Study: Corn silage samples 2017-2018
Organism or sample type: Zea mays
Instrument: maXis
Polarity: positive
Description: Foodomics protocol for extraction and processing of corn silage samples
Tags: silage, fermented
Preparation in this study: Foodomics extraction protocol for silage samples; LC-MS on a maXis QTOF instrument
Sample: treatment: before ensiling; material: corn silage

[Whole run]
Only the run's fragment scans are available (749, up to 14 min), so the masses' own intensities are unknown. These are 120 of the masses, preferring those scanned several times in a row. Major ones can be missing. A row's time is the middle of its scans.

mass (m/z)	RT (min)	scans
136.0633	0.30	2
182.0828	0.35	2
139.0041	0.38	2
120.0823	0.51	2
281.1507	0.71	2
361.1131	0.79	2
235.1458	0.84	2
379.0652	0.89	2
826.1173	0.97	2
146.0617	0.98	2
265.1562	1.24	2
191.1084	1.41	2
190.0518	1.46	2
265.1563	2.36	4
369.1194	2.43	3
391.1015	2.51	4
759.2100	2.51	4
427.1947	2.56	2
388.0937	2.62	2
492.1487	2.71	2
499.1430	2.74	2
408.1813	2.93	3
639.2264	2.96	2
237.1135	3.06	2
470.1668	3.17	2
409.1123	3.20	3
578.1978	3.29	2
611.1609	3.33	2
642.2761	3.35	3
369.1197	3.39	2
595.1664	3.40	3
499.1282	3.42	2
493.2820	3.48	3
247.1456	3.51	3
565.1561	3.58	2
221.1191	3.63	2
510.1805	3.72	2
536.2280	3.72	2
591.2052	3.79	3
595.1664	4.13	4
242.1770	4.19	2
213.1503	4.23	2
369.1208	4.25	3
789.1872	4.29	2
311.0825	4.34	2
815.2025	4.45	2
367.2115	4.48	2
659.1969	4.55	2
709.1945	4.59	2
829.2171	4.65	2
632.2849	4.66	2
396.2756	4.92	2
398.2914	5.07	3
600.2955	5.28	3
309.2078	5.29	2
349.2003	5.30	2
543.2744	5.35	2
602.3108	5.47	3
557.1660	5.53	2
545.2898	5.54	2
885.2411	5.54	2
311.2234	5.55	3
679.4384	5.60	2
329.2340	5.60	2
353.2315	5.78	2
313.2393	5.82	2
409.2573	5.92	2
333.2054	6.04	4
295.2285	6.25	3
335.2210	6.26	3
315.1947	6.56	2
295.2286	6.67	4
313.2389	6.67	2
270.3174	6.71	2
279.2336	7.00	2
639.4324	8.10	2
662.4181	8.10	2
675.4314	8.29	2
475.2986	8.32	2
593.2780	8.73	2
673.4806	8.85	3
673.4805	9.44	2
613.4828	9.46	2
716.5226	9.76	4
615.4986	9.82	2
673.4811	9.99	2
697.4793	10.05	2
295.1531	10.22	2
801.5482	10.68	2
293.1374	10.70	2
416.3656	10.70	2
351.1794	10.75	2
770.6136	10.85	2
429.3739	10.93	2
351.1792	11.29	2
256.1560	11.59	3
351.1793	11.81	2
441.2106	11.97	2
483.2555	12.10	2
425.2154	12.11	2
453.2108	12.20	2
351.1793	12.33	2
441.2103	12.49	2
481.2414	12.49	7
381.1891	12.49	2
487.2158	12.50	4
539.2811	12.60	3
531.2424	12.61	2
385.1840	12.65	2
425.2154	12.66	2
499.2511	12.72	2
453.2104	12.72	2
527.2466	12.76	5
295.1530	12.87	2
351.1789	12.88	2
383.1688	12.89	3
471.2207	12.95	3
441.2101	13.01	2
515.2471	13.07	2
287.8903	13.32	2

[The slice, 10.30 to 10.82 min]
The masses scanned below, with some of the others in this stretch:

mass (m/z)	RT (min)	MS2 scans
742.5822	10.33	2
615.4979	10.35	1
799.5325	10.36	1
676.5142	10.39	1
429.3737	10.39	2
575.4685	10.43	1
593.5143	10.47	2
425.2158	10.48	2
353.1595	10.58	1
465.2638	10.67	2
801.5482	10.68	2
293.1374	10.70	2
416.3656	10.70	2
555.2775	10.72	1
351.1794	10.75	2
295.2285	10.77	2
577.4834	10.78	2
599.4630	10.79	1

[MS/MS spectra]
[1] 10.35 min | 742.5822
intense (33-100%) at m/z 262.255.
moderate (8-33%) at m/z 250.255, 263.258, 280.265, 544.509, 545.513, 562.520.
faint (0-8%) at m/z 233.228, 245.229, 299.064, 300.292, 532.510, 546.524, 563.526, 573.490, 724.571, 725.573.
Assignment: Ion C42H80NO9+, likely [M+H]+ of C42H79NO9; structure open. (p = 0.99). Likely class: Sphingolipids.
Fragment ions: 250.255 = C17H32N+ | 262.255 = C18H32N+ | 280.265 = C18H34NO+ | 300.292 = C18H38NO2+ | 532.510 = C35H66NO2+ | 544.509 = C36H66NO2+ | 562.520 = C36H68NO3+

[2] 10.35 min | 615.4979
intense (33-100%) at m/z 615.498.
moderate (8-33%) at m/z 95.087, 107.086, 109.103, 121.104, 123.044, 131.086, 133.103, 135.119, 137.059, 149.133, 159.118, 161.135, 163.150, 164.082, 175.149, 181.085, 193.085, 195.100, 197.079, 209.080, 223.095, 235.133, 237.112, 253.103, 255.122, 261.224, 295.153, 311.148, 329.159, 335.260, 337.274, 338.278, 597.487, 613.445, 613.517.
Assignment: Ion C39H67O5+, likely [M+H]+ of C39H66O5; structure open.

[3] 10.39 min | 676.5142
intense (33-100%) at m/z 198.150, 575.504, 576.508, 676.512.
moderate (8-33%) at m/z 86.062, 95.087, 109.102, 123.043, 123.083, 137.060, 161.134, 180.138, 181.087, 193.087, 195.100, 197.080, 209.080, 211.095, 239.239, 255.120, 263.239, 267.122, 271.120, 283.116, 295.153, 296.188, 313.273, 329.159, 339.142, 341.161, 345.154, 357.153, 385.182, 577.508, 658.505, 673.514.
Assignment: Losses from the precursor: H2O to 658.505. Small ions: 86.062 C4H8NO+. Formula: undetermined. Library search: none.

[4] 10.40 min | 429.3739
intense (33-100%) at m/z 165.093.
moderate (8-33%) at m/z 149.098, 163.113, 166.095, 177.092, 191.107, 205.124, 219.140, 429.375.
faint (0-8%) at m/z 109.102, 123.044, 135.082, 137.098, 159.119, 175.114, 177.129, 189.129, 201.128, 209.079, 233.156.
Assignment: Composition C29H49O2+; not identified further. (p = 0.99).
Structure candidates, most likely first: Cc1c(C)c2c(c(C)c1O)C=CC(C)(CCCC(C)CCCC(C)CCCC(C)C)O2 as [M+H]+ (0.12) | Tocopherylquinone, CC1=C(C)C(=O)C(CCC(C)(O)CCCC(C)CCCC(C)CCCC(C)C)=C(C)C1=O as [M+H-H2O]+ (0.09) | Cc1c(C)c2c(c(C)c1O)CCC(C)(CCCC(C)CCCC(C)CCCC(C)(C)O)O2 as [M+H-H2O]+ (0.04) | 13-hydroxy-alpha-tocopherol, Cc1c(C)c2c(c(C)c1O)CCC(C)(CCCC(C)CCCC(C)CCCC(C)CO)O2 as [M+H-H2O]+ (0.03) | none of these (0.72)
Fragment ions: 135.082 = C9H11O+ | 137.098 = C9H13O+ | 149.098 = C10H13O+ | 163.113 = C11H15O+ | 165.093 = C10H13O2+ | 175.114 = C12H15O+ | 177.092 = C11H13O2+ | 191.107 = C12H15O2+ | 205.124 = C13H17O2+ | 219.140 = C14H19O2+ | 429.375 = C29H49O2+ precursor

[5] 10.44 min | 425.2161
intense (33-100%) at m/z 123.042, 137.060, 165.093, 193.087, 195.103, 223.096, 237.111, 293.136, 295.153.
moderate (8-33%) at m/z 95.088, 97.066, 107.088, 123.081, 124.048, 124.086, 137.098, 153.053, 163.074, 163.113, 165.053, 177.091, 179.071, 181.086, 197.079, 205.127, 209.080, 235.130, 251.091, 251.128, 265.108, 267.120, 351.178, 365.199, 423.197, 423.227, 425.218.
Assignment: Ion C20H34NaO8+, likely [M+Na]+ of C20H34O8; structure open. (p = 0.86).
Fragment ions: 95.088 = C7H11+ | 97.066 = C6H9O+ | 107.088 = C8H11+ | 123.081 = C8H11O+ | 137.098 = C9H13O+ | 153.053 = C6H10NaO3+ | 163.074 = C8H12NaO2+ | 165.053 = C7H10NaO3+ | 165.093 = C10H13O2+ | 181.086 = C8H14NaO3+ | 197.079 = C8H14NaO4+ | 205.127 = C13H17O2+ | 223.096 = C10H16NaO4+ | 235.130 = C12H20NaO3+ | 237.111 = C11H18NaO4+ | 251.091 = C11H16NaO5+ | 265.108 = C12H18NaO5+ | 293.136 = C14H22NaO5+ | 295.153 = C14H24NaO5+ | 351.178 = C17H28NaO6+ | 425.218 = C20H34NaO8+ precursor

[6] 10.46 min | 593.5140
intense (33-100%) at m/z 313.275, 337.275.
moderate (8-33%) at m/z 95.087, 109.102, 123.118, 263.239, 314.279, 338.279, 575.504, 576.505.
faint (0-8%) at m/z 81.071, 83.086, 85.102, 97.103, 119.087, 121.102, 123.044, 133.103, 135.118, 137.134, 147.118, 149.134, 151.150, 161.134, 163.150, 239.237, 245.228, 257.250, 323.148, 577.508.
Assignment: Best ion formula, uncertain: C37H69O5+.
Fragment ions: 81.071 = C6H9+ | 85.102 = C6H13+ | 95.087 = C7H11+ | 97.103 = C7H13+ | 109.102 = C8H13+ | 123.118 = C9H15+ | 133.103 = C10H13+ | 135.118 = C10H15+ | 137.134 = C10H17+ | 151.150 = C11H19+ | 161.134 = C12H17+ | 239.237 = C16H31O+ | 245.228 = C18H29+ | 257.250 = C16H33O2+ | 263.239 = C18H31O+ | 313.275 = C19H37O3+ | 337.275 = C21H37O3+ | 575.504 = C37H67O4+

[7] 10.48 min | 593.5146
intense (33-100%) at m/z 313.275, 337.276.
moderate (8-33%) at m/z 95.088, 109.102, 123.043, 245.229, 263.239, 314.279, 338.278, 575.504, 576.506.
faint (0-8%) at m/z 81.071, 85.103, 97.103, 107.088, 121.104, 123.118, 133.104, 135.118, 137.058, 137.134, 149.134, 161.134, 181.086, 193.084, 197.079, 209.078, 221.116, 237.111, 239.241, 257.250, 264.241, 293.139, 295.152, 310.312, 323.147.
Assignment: Best ion formula, uncertain: C37H69O5+.
Fragment ions: 81.071 = C6H9+ | 85.103 = C6H13+ | 95.088 = C7H11+ | 109.102 = C8H13+ | 121.104 = C9H13+ | 123.118 = C9H15+ | 135.118 = C10H15+ | 137.134 = C10H17+ | 149.134 = C11H17+ | 161.134 = C12H17+ | 181.086 = C10H13O3+ | 239.241 = C16H31O+ | 245.229 = C18H29+ | 257.250 = C16H33O2+ | 263.239 = C18H31O+ | 313.275 = C19H37O3+ | 337.276 = C21H37O3+ | 575.504 = C37H67O4+

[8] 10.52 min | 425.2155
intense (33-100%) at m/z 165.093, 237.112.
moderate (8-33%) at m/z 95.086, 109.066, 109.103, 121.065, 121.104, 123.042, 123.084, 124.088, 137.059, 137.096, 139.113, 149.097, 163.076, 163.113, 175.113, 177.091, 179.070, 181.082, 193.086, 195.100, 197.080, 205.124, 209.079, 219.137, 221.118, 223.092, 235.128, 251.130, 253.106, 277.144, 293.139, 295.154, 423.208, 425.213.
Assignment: Ion C20H34NaO8+, likely [M+Na]+ of C20H34O8; structure open. A better scan would help confirm this. (p = 0.84).
Fragment ions: 109.066 = C7H9O+ | 109.103 = C8H13+ | 121.104 = C9H13+ | 123.084 = C8H11O+ | 137.059 = C6H10NaO2+ | 139.113 = C9H15O+ | 165.093 = C10H13O2+ | 177.091 = C9H14NaO2+ | 195.100 = C9H16NaO3+ | 197.080 = C8H14NaO4+ | 219.137 = C12H20NaO2+ | 253.106 = C11H18NaO5+ | 277.144 = C14H22NaO4+ | 293.139 = C14H22NaO5+

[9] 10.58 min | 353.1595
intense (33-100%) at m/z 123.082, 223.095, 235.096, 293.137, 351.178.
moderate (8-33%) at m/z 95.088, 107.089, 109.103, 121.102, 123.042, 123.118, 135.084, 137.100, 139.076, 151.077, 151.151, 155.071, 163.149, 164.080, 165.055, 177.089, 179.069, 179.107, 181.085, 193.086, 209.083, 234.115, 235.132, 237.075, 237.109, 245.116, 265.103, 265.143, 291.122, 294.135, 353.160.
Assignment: Best ion formula, uncertain: C16H26NaO7+. The call may need more than this one scan. (p = 0.54).
Fragment ions: 95.088 = C7H11+ | 107.089 = C8H11+ | 109.103 = C8H13+ | 123.082 = C8H11O+ | 123.118 = C9H15+ | 151.077 = C9H11O2+ | 151.151 = C11H19+ | 163.149 = C12H19+ | 177.089 = C9H14NaO2+ | 179.069 = C8H12NaO3+ | 181.085 = C8H14NaO3+ | 223.095 = C10H16NaO4+ | 235.096 = C11H16NaO4+ | 235.132 = C12H20NaO3+ | 237.075 = C10H14NaO5+ | 245.116 = C13H18NaO3+ | 265.143 = C13H22NaO4+ | 291.122 = C14H20NaO5+ | 293.137 = C14H22NaO5+ | 353.160 = C16H26NaO7+ precursor

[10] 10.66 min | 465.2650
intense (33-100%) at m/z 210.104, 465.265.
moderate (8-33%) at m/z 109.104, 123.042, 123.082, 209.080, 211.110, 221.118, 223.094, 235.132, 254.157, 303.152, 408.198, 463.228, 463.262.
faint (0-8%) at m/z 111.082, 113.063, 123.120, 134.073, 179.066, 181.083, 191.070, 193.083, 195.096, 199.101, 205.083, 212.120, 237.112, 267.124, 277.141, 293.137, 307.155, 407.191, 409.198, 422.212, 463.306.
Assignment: Small ions: 123.120 C9H15+, 109.104 C8H13+. Formula: undetermined. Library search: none.

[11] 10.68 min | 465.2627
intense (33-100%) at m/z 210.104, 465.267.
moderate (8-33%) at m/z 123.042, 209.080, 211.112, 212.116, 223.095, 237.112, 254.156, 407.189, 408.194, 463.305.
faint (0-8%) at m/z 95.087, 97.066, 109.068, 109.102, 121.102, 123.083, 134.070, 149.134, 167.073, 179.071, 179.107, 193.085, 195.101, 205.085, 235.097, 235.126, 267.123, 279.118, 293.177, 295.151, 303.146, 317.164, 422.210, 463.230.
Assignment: Small ions: 109.068 C7H9O+. Ranked ion formulas (unconfirmed): C24H37N2O7+ 0.10. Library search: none.

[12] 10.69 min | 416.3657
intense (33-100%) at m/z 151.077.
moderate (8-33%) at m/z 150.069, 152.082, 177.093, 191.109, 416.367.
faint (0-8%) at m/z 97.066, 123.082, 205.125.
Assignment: Ranked ion formulas (unconfirmed): C26H46N3O+ 0.18. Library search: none.

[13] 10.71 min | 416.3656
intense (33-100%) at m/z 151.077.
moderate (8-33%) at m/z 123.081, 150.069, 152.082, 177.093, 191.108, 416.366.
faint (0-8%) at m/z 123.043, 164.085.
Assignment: Ranked ion formulas (unconfirmed): C26H46N3O+ 0.17. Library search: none.

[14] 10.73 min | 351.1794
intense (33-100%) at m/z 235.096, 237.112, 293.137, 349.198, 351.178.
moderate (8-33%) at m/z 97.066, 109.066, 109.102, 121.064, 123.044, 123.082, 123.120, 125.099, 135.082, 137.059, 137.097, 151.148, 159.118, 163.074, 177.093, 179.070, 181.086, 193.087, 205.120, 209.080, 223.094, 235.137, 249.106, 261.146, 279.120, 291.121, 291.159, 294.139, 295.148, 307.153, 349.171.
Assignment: Ion C17H28NaO6+, likely [M+Na]+ of C17H28O6; structure open. (p = 0.80).
Fragment ions: 97.066 = C6H9O+ | 109.066 = C7H9O+ | 109.102 = C8H13+ | 123.082 = C8H11O+ | 123.120 = C9H15+ | 125.099 = C8H13O+ | 135.082 = C9H11O+ | 137.059 = C6H10NaO2+ | 159.118 = C12H15+ | 163.074 = C8H12NaO2+ | 177.093 = C11H13O2+ | 223.094 = C10H16NaO4+ | 235.096 = C11H16NaO4+ | 235.137 = C14H19O3+ | 237.112 = C11H18NaO4+ | 261.146 = C14H22NaO3+ | 279.120 = C13H20NaO5+ | 291.121 = C14H20NaO5+ | 291.159 = C15H24NaO4+ | 293.137 = C14H22NaO5+ | 307.153 = C15H24NaO5+ | 351.178 = C17H28NaO6+ precursor

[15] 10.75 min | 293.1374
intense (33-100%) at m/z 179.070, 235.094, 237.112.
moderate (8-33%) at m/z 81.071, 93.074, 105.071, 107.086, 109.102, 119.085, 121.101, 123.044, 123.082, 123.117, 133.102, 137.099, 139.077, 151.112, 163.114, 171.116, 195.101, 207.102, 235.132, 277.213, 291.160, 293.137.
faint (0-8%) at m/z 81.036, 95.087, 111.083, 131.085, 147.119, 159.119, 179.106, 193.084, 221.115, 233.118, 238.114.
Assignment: Small ions: 159.119 C12H15+. Ranked ion formulas (unconfirmed): C12H25N2O2S2+ 0.09. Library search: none.

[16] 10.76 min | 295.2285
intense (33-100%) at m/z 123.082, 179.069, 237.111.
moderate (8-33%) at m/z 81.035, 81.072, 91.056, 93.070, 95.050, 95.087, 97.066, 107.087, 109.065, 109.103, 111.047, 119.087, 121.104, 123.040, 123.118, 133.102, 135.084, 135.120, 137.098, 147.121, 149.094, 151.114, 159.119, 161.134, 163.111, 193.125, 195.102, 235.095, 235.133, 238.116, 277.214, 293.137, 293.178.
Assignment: Composition C18H31O3+; not identified further. (p = 0.99).
Fragment ions: 81.035 = C5H5O+ | 81.072 = C6H9+ | 91.056 = C7H7+ | 93.070 = C7H9+ | 95.050 = C6H7O+ | 95.087 = C7H11+ | 97.066 = C6H9O+ | 107.087 = C8H11+ | 109.065 = C7H9O+ | 109.103 = C8H13+ | 111.047 = C6H7O2+ | 119.087 = C9H11+ | 121.104 = C9H13+ | 123.082 = C8H11O+ | 123.118 = C9H15+ | 133.102 = C10H13+ | 135.084 = C9H11O+ | 135.120 = C10H15+ | 137.098 = C9H13O+ | 151.114 = C10H15O+ | 159.119 = C12H15+ | 161.134 = C12H17+ | 193.125 = C12H17O2+ | 195.102 = C11H15O3+

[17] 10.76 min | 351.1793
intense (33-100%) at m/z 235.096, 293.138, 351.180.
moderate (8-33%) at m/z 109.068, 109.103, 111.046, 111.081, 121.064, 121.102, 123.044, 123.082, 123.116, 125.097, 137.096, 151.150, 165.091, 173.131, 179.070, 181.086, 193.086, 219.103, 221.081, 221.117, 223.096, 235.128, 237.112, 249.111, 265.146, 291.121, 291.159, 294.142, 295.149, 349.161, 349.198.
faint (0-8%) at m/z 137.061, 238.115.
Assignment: Ion C17H28NaO6+, likely [M+Na]+ of C17H28O6; structure open. (p = 0.79).
Fragment ions: 109.103 = C8H13+ | 111.046 = C6H7O2+ | 123.082 = C8H11O+ | 151.150 = C11H19+ | 179.070 = C8H12NaO3+ | 219.103 = C11H16NaO3+ | 221.081 = C10H14NaO4+ | 223.096 = C10H16NaO4+ | 235.096 = C11H16NaO4+ | 237.112 = C11H18NaO4+ | 249.111 = C12H18NaO4+ | 291.121 = C14H20NaO5+ | 291.159 = C15H24NaO4+ | 351.180 = C17H28NaO6+ precursor

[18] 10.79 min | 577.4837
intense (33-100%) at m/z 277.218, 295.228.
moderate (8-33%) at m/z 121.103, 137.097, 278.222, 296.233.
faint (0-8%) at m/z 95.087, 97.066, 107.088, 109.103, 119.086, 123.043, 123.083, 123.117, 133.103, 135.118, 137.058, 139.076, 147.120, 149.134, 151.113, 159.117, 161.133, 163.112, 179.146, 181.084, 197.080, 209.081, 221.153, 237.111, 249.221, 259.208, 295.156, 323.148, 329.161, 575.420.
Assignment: Small ions: 121.103 C9H13+, 109.103 C8H13+. Ranked ion formulas (unconfirmed): C31H65N2O7+ 0.10. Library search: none.

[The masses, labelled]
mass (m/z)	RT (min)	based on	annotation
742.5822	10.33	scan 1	probably C42H79NO9 [M+H]+
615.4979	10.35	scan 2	probably C39H66O5 [M+H]+
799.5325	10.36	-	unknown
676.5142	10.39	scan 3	unknown
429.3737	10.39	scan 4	C29H49O2+
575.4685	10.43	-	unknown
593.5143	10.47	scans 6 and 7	tentatively C37H69O5+
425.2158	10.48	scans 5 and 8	probably C20H34O8 [M+Na]+
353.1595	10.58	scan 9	tentatively C16H26NaO7+
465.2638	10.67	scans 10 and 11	unknown
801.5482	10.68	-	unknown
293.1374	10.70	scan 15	unknown
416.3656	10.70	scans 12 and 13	unknown
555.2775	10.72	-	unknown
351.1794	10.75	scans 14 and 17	probably C17H28O6 [M+Na]+
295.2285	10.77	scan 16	C18H31O3+
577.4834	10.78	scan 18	unknown
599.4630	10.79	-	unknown